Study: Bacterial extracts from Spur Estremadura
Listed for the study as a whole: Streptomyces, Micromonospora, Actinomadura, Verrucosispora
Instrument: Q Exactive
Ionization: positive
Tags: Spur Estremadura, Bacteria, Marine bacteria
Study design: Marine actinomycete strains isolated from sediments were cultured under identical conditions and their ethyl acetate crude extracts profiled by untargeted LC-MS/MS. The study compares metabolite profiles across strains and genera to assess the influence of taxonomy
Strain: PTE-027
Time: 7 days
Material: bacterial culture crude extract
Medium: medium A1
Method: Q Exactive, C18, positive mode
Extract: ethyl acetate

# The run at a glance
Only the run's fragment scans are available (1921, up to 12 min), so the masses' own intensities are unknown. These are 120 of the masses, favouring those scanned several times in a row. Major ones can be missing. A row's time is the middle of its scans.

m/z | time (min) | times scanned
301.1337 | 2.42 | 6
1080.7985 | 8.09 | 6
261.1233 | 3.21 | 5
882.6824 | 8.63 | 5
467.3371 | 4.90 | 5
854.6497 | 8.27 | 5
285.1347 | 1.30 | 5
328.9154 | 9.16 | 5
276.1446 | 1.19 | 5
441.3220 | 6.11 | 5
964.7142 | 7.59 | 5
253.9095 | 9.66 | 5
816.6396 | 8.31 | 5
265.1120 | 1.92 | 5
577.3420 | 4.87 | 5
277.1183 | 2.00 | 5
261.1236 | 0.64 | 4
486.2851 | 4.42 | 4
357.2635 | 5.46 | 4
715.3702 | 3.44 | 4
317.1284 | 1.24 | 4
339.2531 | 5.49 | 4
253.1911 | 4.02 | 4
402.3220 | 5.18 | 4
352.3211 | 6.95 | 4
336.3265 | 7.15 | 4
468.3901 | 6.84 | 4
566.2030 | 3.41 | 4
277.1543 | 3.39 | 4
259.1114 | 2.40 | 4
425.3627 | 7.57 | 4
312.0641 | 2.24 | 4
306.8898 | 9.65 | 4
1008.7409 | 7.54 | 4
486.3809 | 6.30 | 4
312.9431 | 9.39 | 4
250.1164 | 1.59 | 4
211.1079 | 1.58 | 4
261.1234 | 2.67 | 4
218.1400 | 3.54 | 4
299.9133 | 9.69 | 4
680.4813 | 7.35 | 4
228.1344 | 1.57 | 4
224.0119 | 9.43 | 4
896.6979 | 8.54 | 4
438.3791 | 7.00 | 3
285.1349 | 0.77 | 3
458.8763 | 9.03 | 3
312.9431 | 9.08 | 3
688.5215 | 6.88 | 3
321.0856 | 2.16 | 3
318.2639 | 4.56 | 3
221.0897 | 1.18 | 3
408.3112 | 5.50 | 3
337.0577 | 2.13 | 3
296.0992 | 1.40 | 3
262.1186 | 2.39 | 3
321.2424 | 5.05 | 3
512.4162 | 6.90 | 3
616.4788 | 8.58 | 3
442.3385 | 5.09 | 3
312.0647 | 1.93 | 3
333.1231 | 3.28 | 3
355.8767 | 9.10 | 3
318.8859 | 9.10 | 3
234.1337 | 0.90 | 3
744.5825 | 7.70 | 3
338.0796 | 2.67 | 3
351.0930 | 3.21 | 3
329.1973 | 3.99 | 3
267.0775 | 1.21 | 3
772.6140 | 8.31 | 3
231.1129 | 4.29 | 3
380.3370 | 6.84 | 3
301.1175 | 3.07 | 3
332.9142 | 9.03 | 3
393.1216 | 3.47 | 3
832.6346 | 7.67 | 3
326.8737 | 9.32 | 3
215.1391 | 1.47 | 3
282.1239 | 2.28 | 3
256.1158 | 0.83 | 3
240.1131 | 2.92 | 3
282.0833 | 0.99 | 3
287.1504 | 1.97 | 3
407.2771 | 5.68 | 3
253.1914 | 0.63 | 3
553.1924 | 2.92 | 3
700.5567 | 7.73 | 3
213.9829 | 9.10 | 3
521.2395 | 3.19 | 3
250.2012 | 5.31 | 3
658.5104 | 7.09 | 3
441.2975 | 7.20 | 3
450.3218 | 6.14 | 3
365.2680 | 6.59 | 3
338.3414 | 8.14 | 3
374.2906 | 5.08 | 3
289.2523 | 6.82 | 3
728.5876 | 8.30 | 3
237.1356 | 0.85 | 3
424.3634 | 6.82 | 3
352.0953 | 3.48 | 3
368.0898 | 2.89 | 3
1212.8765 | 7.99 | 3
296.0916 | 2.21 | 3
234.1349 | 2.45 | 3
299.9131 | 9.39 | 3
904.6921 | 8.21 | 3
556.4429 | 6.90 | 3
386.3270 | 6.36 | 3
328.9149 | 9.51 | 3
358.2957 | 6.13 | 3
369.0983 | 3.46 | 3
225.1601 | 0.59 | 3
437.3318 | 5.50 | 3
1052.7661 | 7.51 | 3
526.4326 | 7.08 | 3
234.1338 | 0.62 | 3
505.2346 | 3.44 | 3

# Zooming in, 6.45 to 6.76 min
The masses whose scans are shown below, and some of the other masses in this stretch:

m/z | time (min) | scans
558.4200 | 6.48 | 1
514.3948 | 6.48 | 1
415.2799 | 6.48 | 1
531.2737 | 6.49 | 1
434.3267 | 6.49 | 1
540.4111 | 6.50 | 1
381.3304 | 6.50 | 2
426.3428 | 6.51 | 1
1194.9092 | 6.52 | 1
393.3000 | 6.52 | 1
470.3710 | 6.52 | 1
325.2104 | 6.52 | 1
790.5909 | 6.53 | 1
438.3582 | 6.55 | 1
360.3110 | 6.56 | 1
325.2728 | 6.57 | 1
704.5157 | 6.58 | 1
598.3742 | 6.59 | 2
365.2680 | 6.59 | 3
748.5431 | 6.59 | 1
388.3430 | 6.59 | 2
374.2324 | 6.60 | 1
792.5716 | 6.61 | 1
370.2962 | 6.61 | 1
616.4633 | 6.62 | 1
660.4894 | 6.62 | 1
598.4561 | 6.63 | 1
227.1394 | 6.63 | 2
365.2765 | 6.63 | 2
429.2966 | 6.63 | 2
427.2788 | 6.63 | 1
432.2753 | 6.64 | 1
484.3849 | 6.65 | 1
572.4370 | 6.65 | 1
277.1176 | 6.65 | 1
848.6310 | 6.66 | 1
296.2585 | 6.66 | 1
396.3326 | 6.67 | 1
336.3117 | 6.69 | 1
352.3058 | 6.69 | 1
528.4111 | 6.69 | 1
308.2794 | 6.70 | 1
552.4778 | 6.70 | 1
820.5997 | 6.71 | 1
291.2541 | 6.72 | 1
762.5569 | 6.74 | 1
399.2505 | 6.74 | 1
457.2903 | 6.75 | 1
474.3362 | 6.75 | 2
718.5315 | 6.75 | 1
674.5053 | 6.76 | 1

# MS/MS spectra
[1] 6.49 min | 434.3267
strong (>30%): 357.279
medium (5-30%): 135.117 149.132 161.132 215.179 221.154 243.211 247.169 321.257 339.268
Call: Ion formula probably C26H44NO4+. Estimated probability 0.53.
Peak assignments: 135.117 = C10H15+; 149.132 = C11H17+; 161.132 = C12H17+; 215.179 = C16H23+; 221.154 = C14H21O2+; 243.211 = C18H27+; 247.169 = C16H23O2+; 321.257 = C24H33+; 339.268 = C24H35O+; 357.279 = C24H37O2+ loss of C2H7NO2

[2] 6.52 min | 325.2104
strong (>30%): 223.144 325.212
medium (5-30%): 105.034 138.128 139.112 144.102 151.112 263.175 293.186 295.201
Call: Ion formula probably C17H29N2O4+. Estimated probability 0.59.
Peak assignments: 105.034 = C7H5O+; 138.128 = C9H16N+; 139.112 = C9H15O+; 144.102 = C7H14NO2+; 151.112 = C10H15O+; 223.144 = C12H19N2O2+; 263.175 = C15H23N2O2+ loss of C2H6O2; 293.186 = C16H25N2O3+ loss of CH4O; 295.201 = C16H27N2O3+ loss of CH2O; 325.212 = precursor

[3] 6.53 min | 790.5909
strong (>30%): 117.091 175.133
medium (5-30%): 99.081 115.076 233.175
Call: [M+NH4]+ of C39H80O14, probably CC(O)COC(C)COC(C)COC(C)COC(C)COC(C)COC(C)COC(C)COC(C)COC(C)COC(C)COC(C)COC(C)CO. Estimated probability 0.76. Class: Organooxygen compounds.
Possible structures for C39H80O14 [M+NH4]+ (probability): CC(O)COC(C)COC(C)COC(C)COC(C)COC(C)COC(C)COC(C)COC(C)COC(C)COC(C)COC(C)COC(C)CO: 76%; something else: 24%
Peak assignments: 99.081 = C6H11O+; 115.076 = C6H11O2+; 117.091 = C6H13O2+; 175.133 = C9H19O3+; 233.175 = C12H25O4+

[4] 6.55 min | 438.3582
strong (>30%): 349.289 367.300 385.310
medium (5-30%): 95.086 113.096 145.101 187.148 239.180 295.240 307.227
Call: Composition C26H48NO4+; not identified further. Estimated probability 1.00.
Peak assignments: 95.086 = C7H11+; 113.096 = C7H13O+; 145.101 = C11H13+; 187.148 = C14H19+; 239.180 = C18H23+; 307.227 = C19H31O3+; 349.289 = C26H37+; 367.300 = C26H39O+; 385.310 = C26H41O2+ loss of 2 H2O + NH3

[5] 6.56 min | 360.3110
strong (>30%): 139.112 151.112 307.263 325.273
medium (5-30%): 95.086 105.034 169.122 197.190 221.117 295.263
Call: Likely formula C20H38O4 ([M+NH4]+, ion C20H42NO4+). Estimated probability 0.76.
Peak assignments: 95.086 = C7H11+; 105.034 = C7H5O+; 139.112 = C9H15O+; 151.112 = C10H15O+; 169.122 = C10H17O2+; 197.190 = C13H25O+; 295.263 = C19H35O2+; 307.263 = C20H35O2+ loss of 2 H2O + NH3; 325.273 = C20H37O3+ loss of H2O + NH3

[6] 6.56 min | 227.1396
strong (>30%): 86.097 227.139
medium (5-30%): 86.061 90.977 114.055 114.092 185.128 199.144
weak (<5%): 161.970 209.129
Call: [M+H]+ of C11H18N2O3; a weak lead is cyclo(L-Leu-L-4-Hyp), CC(C)CC1NC(=O)C2CC(O)CN2C1=O or something close to it. Estimated probability 0.55. Class: Carboxylic acids and derivatives.
Possible structures for C11H18N2O3 [M+H]+ (probability): cyclo(L-Leu-L-4-Hyp), CC(C)CC1NC(=O)C2CC(O)CN2C1=O: 9%; CCC(C)C1NC(=O)C2CC(O)CN2C1=O: 3%; something else: 88%
Peak assignments: 86.061 = C4H8NO+; 86.097 = C5H12N+; 114.055 = C5H8NO2+; 114.092 = C6H12NO+; 185.128 = C9H17N2O2+ loss of C2H2O; 199.144 = C10H19N2O2+ loss of CO; 209.129 = C11H17N2O2+ loss of H2O; 227.139 = precursor

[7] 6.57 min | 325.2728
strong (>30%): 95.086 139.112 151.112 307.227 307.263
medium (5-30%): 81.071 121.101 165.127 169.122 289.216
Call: Comes out with scan 5, and together they fit one molecule, C20H38O4, as [M+NH4]+ there and [M+H-H2O]+ here. The ion is then C20H37O3+.
Peak assignments: 81.071 = C6H9+; 95.086 = C7H11+; 121.101 = C9H13+; 139.112 = C9H15O+; 151.112 = C10H15O+; 165.127 = C11H17O+; 169.122 = C10H17O2+; 307.263 = C20H35O2+ loss of H2O

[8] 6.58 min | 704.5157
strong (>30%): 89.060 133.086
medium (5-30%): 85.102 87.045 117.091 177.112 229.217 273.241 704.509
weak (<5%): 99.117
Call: [M+NH4]+ of C34H70O13; a weak lead is CCCCCCCCCCOCCOCCOCCOCCOCCOCCOCCOCCOCCOCCOCCOCCO or something close to it. Estimated probability 0.54.
Peak assignments: 85.102 = C6H13+; 87.045 = C4H7O2+; 89.060 = C4H9O2+; 99.117 = C7H15+; 117.091 = C6H13O2+; 133.086 = C6H13O3+; 177.112 = C8H17O4+; 229.217 = C14H29O2+; 273.241 = C16H33O3+; 704.509 = precursor

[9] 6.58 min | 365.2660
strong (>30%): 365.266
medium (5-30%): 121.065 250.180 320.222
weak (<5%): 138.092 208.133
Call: Ion formula probably C20H38NaO4+. Another ion of the same compound would help confirm this.

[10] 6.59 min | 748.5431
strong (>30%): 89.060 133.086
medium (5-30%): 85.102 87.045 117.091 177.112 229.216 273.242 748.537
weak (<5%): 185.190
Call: [M+NH4]+ of C36H74O14; a weak lead is CCCCCCCCCCOCCOCCOCCOCCOCCOCCOCCOCCOCCOCCOCCOCCOCCO or something close to it. Estimated probability 0.58. Class: Organooxygen compounds.
Peak assignments: 85.102 = C6H13+; 87.045 = C4H7O2+; 89.060 = C4H9O2+; 117.091 = C6H13O2+; 133.086 = C6H13O3+; 177.112 = C8H17O4+; 185.190 = C12H25O+; 229.216 = C14H29O2+; 273.242 = C16H33O3+; 748.537 = precursor

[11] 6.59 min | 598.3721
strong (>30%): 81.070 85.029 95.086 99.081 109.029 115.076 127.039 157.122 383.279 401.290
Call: By mass alone: 157.122 C9H17O2+, 127.039 C6H7O3+, 115.076 C6H11O2+, 109.029 C6H5O2+, 99.081 C6H11O+, 95.086 C7H11+, 85.029 C4H5O2+, 81.070 C6H9+. Formula candidates: C28H57NO10P+, score 0.43; C35H52NO7+, score 0.15.

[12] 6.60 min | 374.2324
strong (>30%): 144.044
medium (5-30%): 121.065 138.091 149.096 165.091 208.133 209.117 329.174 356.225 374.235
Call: Likely formula C22H31NO4 ([M+H]+, ion C22H32NO4+). Estimated probability 0.84.
Peak assignments: 121.065 = C8H9O+; 138.091 = C8H12NO+; 144.044 = C9H6NO+; 149.096 = C10H13O+; 165.091 = C10H13O2+; 208.133 = C12H18NO2+; 209.117 = C12H17O3+; 329.174 = C20H25O4+ loss of C2H7N; 374.235 = precursor

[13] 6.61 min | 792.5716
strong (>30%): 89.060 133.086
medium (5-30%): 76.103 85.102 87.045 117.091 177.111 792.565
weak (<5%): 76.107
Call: By mass alone: 133.086 C6H13O3+, 117.091 C6H13O2+, 89.060 C4H9O2+, 87.045 C4H7O2+, 85.102 C6H13+.

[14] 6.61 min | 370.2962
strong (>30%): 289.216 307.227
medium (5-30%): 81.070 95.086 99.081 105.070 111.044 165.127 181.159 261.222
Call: Likely formula C21H36O4 ([M+NH4]+, ion C21H40NO4+). Estimated probability 0.91.
Peak assignments: 81.070 = C6H9+; 95.086 = C7H11+; 99.081 = C6H11O+; 105.070 = C8H9+; 111.044 = C6H7O2+; 165.127 = C11H17O+; 181.159 = C12H21O+; 261.222 = C18H29O+; 289.216 = C19H29O2+; 307.227 = C19H31O3+

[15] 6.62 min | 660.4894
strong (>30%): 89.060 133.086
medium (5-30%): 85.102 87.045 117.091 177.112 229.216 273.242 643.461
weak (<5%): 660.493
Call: [M+NH4]+ of C32H66O12; a weak lead is CCCCCCCCCCOCCOCCOCCOCCOCCOCCOCCOCCOCCOCCOCCO or something close to it. Estimated probability 0.59.
Peak assignments: 85.102 = C6H13+; 87.045 = C4H7O2+; 89.060 = C4H9O2+; 117.091 = C6H13O2+; 133.086 = C6H13O3+; 177.112 = C8H17O4+; 229.216 = C14H29O2+; 273.242 = C16H33O3+; 643.461 = C32H67O12+ loss of NH3; 660.493 = precursor

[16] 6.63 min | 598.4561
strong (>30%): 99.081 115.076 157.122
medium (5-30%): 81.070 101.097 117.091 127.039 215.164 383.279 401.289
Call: Likely formula C30H60O10 ([M+NH4]+, ion C30H64NO10+). Estimated probability 0.88. Class: Organooxygen compounds.
Possible structures for C30H60O10 [M+NH4]+ (probability): C=CCOCC(C)OCC(C)OCC(C)OCC(C)OCC(C)OCC(C)OCC(C)OCC(C)OCC(C)O (in silico): 16%; C=CCOC(C)COC(C)COC(C)COC(C)COC(C)COC(C)COC(C)COC(C)COC(C)CO (in silico): 4%; 1,5,9,13,17,21,25,29,33,37-decaoxacyclotetracontane, C1COCCCOCCCOCCCOCCCOCCCOCCCOCCCOCCCOCCCOC1: 3%; something else: 77%
Peak assignments: 81.070 = C6H9+; 99.081 = C6H11O+; 101.097 = C6H13O+; 115.076 = C6H11O2+; 117.091 = C6H13O2+; 127.039 = C6H7O3+; 157.122 = C9H17O2+; 215.164 = C12H23O3+

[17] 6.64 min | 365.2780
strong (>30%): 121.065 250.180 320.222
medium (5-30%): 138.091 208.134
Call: By mass alone: 138.091 C8H12NO+, 121.065 C8H9O+. Formula candidates: C21H37N2O3+, score 0.47.

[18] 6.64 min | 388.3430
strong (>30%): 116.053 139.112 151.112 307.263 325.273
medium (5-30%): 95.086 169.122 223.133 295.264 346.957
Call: Formula candidates: C22H46NO4+, score 0.67. If C22H46NO4+: assigned product ions: 325.273 C20H37O3+, 307.263 C20H35O2+, 295.264 C19H35O2+, 169.122 C10H17O2+, 151.112 C10H15O+, 139.112 C9H15O+, 95.086 C7H11+.

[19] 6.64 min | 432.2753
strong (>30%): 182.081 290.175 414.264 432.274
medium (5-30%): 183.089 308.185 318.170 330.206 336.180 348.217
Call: Likely formula C25H37NO5 ([M+H]+, ion C25H38NO5+). Estimated probability 0.93.
Peak assignments: 182.081 = C9H12NO3+; 183.089 = C9H13NO3+•; 290.175 = C17H24NO3+; 308.185 = C17H26NO4+; 318.170 = C18H24NO4+; 330.206 = C20H28NO3+; 336.180 = C18H26NO5+ loss of C7H12; 348.217 = C20H30NO4+ loss of C5H8O; 414.264 = C25H36NO4+ loss of H2O; 432.274 = precursor

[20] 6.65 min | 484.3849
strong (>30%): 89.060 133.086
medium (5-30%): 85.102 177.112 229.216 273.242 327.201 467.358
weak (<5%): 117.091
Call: [M+NH4]+ of C24H50O8; a weak lead is CCCCCCCCCCOCCOCCOCCOCCOCCOCCOCCO or something close to it. Estimated probability 0.66. Class: Organooxygen compounds.
Peak assignments: 85.102 = C6H13+; 89.060 = C4H9O2+; 117.091 = C6H13O2+; 133.086 = C6H13O3+; 177.112 = C8H17O4+; 229.216 = C14H29O2+; 327.201 = C14H31O8+; 467.358 = C24H51O8+ loss of NH3

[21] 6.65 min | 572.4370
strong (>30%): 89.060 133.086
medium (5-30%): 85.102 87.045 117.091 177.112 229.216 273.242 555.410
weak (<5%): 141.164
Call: [M+NH4]+ of C28H58O10; a weak lead is CCCCCCCCCCOCCOCCOCCOCCOCCOCCOCCOCCOCCO or something close to it. Estimated probability 0.52.
Peak assignments: 85.102 = C6H13+; 87.045 = C4H7O2+; 89.060 = C4H9O2+; 117.091 = C6H13O2+; 133.086 = C6H13O3+; 141.164 = C10H21+; 177.112 = C8H17O4+; 229.216 = C14H29O2+; 273.242 = C16H33O3+; 555.410 = C28H59O10+ loss of NH3

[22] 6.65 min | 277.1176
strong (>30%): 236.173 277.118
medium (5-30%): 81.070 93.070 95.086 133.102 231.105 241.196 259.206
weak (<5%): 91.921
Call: Ion formula probably C14H17N2O4+. This spectrum alone may not be enough to confirm it.

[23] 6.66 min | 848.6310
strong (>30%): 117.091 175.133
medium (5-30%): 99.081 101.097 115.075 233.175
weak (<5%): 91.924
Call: [M+NH4]+ of C42H86O15, probably CC(O)COC(C)COC(C)COC(C)COC(C)COC(C)COC(C)COC(C)COC(C)COC(C)COC(C)COC(C)COC(C)COC(C)CO. Estimated probability 0.78.
Possible structures for C42H86O15 [M+NH4]+ (probability): CC(O)COC(C)COC(C)COC(C)COC(C)COC(C)COC(C)COC(C)COC(C)COC(C)COC(C)COC(C)COC(C)COC(C)CO: 78%; something else: 22%
Peak assignments: 99.081 = C6H11O+; 101.097 = C6H13O+; 115.075 = C6H11O2+; 117.091 = C6H13O2+; 175.133 = C9H19O3+; 233.175 = C12H25O4+

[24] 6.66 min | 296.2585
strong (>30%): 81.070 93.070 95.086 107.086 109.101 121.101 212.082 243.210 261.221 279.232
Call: Composition C18H34NO2+; not identified further. Estimated probability 1.00.
Peak assignments: 81.070 = C6H9+; 93.070 = C7H9+; 95.086 = C7H11+; 107.086 = C8H11+; 109.101 = C8H13+; 121.101 = C9H13+; 243.210 = C18H27+ loss of 2 H2O + NH3; 261.221 = C18H29O+ loss of H2O + NH3; 279.232 = C18H31O2+ loss of NH3

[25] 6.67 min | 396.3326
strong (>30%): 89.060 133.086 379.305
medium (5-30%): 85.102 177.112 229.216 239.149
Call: [M+NH4]+ of C20H42O6; a weak lead is 2-[2-[2-[2-(2-decoxyethoxy)ethoxy]ethoxy]ethoxy]ethanol, CCCCCCCCCCOCCOCCOCCOCCOCCO or something close to it. Estimated probability 0.51.
Peak assignments: 85.102 = C6H13+; 89.060 = C4H9O2+; 133.086 = C6H13O3+; 177.112 = C8H17O4+; 239.149 = C10H23O6+; 379.305 = C20H43O6+ loss of NH3

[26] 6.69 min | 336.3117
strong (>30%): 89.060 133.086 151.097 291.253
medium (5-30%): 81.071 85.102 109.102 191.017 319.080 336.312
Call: Likely Triethylene Glycol Monododecyl Ether, CCCCCCCCCCCCOCCOCCOCCO or a close isomer (C18H38O4, [M+NH4]+). Estimated probability 0.84.
Possible structures for C18H38O4 [M+NH4]+ (probability): Triethylene Glycol Monododecyl Ether, CCCCCCCCCCCCOCCOCCOCCO: 42%; something else: 58%
Peak assignments: 81.071 = C6H9+; 85.102 = C6H13+; 109.102 = C8H13+; 151.097 = C6H15O4+; 291.253 = C16H35O4+ loss of C2H7N; 336.312 = precursor

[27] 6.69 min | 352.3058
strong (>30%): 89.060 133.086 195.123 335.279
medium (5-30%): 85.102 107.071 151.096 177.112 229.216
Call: Likely formula C18H38O5 ([M+NH4]+, ion C18H42NO5+). Estimated probability 0.99.
Possible structures for C18H38O5 [M+NH4]+ (probability): 2-[2-[2-(2-decoxyethoxy)ethoxy]ethoxy]ethanol, CCCCCCCCCCOCCOCCOCCOCCO: 37%; 2-[2-[2-[2-(8-methylnonoxy)ethoxy]ethoxy]ethoxy]ethanol, CC(C)CCCCCCCOCCOCCOCCOCCO: 5%; something else: 58%
Peak assignments: 85.102 = C6H13+; 107.071 = C4H11O3+; 151.096 = C6H15O4+; 195.123 = C8H19O5+; 335.279 = C18H39O5+ loss of NH3

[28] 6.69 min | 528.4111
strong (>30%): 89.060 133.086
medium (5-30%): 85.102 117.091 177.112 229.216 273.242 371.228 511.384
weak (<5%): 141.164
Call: [M+NH4]+ of C26H54O9; a weak lead is CCCCCCCCCCOCCOCCOCCOCCOCCOCCOCCOCCO or something close to it. Estimated probability 0.69.
Peak assignments: 85.102 = C6H13+; 89.060 = C4H9O2+; 117.091 = C6H13O2+; 133.086 = C6H13O3+; 141.164 = C10H21+; 177.112 = C8H17O4+; 229.216 = C14H29O2+; 273.242 = C16H33O3+; 371.228 = C16H35O9+; 511.384 = C26H55O9+ loss of NH3

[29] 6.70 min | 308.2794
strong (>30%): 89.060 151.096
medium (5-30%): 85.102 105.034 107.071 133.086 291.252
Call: [M+NH4]+ of C16H34O4; a weak lead is 2-[2-(2-decoxyethoxy)ethoxy]ethanol, CCCCCCCCCCOCCOCCOCCO or something close to it. Estimated probability 0.56. Class: Organooxygen compounds.
Peak assignments: 85.102 = C6H13+; 107.071 = C4H11O3+; 151.096 = C6H15O4+; 291.252 = C16H35O4+ loss of NH3

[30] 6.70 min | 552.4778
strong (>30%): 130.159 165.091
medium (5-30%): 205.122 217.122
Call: Ion formula probably C37H62NO2+. Estimated probability 0.59.
Peak assignments: 130.159 = C8H20N+; 165.091 = C10H13O2+; 205.122 = C13H17O2+; 217.122 = C14H17O2+

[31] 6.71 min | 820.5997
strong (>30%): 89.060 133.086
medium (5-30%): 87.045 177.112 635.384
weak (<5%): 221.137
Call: Likely formula C40H82O15 ([M+NH4]+, ion C40H86NO15+). A better scan would help confirm this. Estimated probability 0.84.
Possible structures for C40H82O15 [M+NH4]+ (probability): CCCCCCCCCCCCOCCOCCOCCOCCOCCOCCOCCOCCOCCOCCOCCOCCOCCOCCO: 44%; something else: 56%
Peak assignments: 87.045 = C4H7O2+; 89.060 = C4H9O2+; 133.086 = C6H13O3+; 177.112 = C8H17O4+; 221.137 = C10H21O5+; 635.384 = C28H59O15+

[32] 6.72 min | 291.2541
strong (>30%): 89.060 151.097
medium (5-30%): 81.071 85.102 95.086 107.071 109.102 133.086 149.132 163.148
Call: Likely formula C16H34O4 ([M+H]+, ion C16H35O4+). Estimated probability 0.94. Class: Organooxygen compounds.
Peak assignments: 81.071 = C6H9+; 85.102 = C6H13+; 95.086 = C7H11+; 107.071 = C4H11O3+; 109.102 = C8H13+; 149.132 = C11H17+; 151.097 = C6H15O4+

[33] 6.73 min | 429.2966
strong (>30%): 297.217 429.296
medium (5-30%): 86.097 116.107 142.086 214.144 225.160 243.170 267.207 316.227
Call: Likely formula C22H40N2O6 ([M+H]+, ion C22H41N2O6+). Estimated probability 0.76.
Peak assignments: 86.097 = C5H12N+; 116.107 = C6H14NO+; 142.086 = C7H12NO2+; 214.144 = C11H20NO3+; 225.160 = C12H21N2O2+; 243.170 = C12H23N2O3+; 267.207 = C15H27N2O2+; 297.217 = C16H29N2O3+; 316.227 = C20H30NO2+; 429.296 = precursor

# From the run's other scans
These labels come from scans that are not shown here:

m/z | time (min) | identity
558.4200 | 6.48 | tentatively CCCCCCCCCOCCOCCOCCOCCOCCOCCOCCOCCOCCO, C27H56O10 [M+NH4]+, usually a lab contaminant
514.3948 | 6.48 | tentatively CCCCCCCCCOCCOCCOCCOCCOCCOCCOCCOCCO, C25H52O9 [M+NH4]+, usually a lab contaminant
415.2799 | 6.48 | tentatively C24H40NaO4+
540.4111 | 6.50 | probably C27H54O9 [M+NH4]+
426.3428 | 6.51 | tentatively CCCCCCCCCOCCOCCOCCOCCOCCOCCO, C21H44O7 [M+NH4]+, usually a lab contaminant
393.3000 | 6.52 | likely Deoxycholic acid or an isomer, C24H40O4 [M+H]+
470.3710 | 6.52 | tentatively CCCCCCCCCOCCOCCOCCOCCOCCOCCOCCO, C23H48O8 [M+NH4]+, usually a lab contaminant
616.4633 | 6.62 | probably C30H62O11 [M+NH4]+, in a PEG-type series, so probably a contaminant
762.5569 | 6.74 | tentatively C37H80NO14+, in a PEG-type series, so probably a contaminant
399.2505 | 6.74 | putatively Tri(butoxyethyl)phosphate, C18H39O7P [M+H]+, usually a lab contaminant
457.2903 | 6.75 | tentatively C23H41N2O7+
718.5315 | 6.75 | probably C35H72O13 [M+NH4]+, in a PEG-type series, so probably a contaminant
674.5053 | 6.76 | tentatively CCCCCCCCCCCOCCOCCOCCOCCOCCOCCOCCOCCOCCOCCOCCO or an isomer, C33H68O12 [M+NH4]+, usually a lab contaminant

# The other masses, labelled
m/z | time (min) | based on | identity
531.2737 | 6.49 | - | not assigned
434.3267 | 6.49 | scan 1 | tentatively C26H44NO4+
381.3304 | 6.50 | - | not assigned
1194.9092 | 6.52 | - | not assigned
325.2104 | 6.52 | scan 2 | tentatively C17H29N2O4+
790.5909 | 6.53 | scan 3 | likely CC(O)COC(C)COC(C)COC(C)COC(C)COC(C)COC(C)COC(C)COC(C)COC(C)COC(C)COC(C)COC(C)CO, C39H80O14 [M+NH4]+, usually a lab contaminant
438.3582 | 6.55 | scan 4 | C26H48NO4+
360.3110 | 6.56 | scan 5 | probably C20H38O4 [M+NH4]+
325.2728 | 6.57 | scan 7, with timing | probably [M+H-H2O]+ of the molecule that gives 360.3110 (C20H38O4)
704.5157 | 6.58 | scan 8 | tentatively CCCCCCCCCCOCCOCCOCCOCCOCCOCCOCCOCCOCCOCCOCCOCCO or an isomer, C34H70O13 [M+NH4]+, usually a lab contaminant
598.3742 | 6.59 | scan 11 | not assigned
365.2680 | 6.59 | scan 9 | tentatively C20H38NaO4+
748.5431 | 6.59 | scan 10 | tentatively CCCCCCCCCCOCCOCCOCCOCCOCCOCCOCCOCCOCCOCCOCCOCCOCCO or an isomer, C36H74O14 [M+NH4]+, usually a lab contaminant
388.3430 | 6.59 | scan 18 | not assigned
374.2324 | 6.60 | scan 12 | probably C22H31NO4 [M+H]+
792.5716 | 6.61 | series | likely a PEG-type polymer or detergent, in a series with steps of C2H4O
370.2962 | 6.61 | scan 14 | probably C21H36O4 [M+NH4]+
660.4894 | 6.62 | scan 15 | tentatively CCCCCCCCCCOCCOCCOCCOCCOCCOCCOCCOCCOCCOCCOCCO or an isomer, C32H66O12 [M+NH4]+, usually a lab contaminant
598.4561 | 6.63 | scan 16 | probably C30H60O10 [M+NH4]+
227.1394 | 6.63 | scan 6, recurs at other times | tentatively cyclo(L-Leu-L-4-Hyp) or an isomer, C11H18N2O3 [M+H]+ (perhaps background, or a peak's tail)
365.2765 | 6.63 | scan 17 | not assigned
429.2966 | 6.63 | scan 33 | probably C22H40N2O6 [M+H]+
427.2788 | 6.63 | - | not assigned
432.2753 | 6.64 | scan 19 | probably C25H37NO5 [M+H]+
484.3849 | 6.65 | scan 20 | tentatively CCCCCCCCCCOCCOCCOCCOCCOCCOCCOCCO or an isomer, C24H50O8 [M+NH4]+, usually a lab contaminant
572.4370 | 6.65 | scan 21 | tentatively CCCCCCCCCCOCCOCCOCCOCCOCCOCCOCCOCCOCCO or an isomer, C28H58O10 [M+NH4]+, usually a lab contaminant
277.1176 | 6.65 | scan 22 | tentatively C14H17N2O4+
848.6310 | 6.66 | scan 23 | likely CC(O)COC(C)COC(C)COC(C)COC(C)COC(C)COC(C)COC(C)COC(C)COC(C)COC(C)COC(C)COC(C)COC(C)CO, C42H86O15 [M+NH4]+, usually a lab contaminant
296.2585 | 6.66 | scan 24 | C18H34NO2+
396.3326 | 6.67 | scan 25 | tentatively 2-[2-[2-[2-(2-decoxyethoxy)ethoxy]ethoxy]ethoxy]ethanol or an isomer, C20H42O6 [M+NH4]+, usually a lab contaminant
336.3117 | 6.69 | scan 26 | likely Triethylene Glycol Monododecyl Ether or an isomer, C18H38O4 [M+NH4]+, usually a lab contaminant
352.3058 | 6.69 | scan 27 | probably C18H38O5 [M+NH4]+
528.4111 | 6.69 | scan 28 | tentatively CCCCCCCCCCOCCOCCOCCOCCOCCOCCOCCOCCO or an isomer, C26H54O9 [M+NH4]+, usually a lab contaminant
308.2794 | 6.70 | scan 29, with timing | probably [M+NH4]+ of the molecule that gives 291.2541 (C16H34O4)
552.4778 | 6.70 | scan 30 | tentatively C37H62NO2+
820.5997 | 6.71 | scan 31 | probably C40H82O15 [M+NH4]+, in a PEG-type series, so probably a contaminant
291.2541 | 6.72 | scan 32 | probably C16H34O4 [M+H]+
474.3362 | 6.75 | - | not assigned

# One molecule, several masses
- At 6.56 min, 2 masses probably come from one molecule, C20H38O4: 360.3110 [M+NH4]+ and 325.2728 [M+H-H2O]+.
- At 6.72 min, 2 masses probably come from one molecule, C16H34O4: 291.2541 [M+H]+ and 308.2794 [M+NH4]+.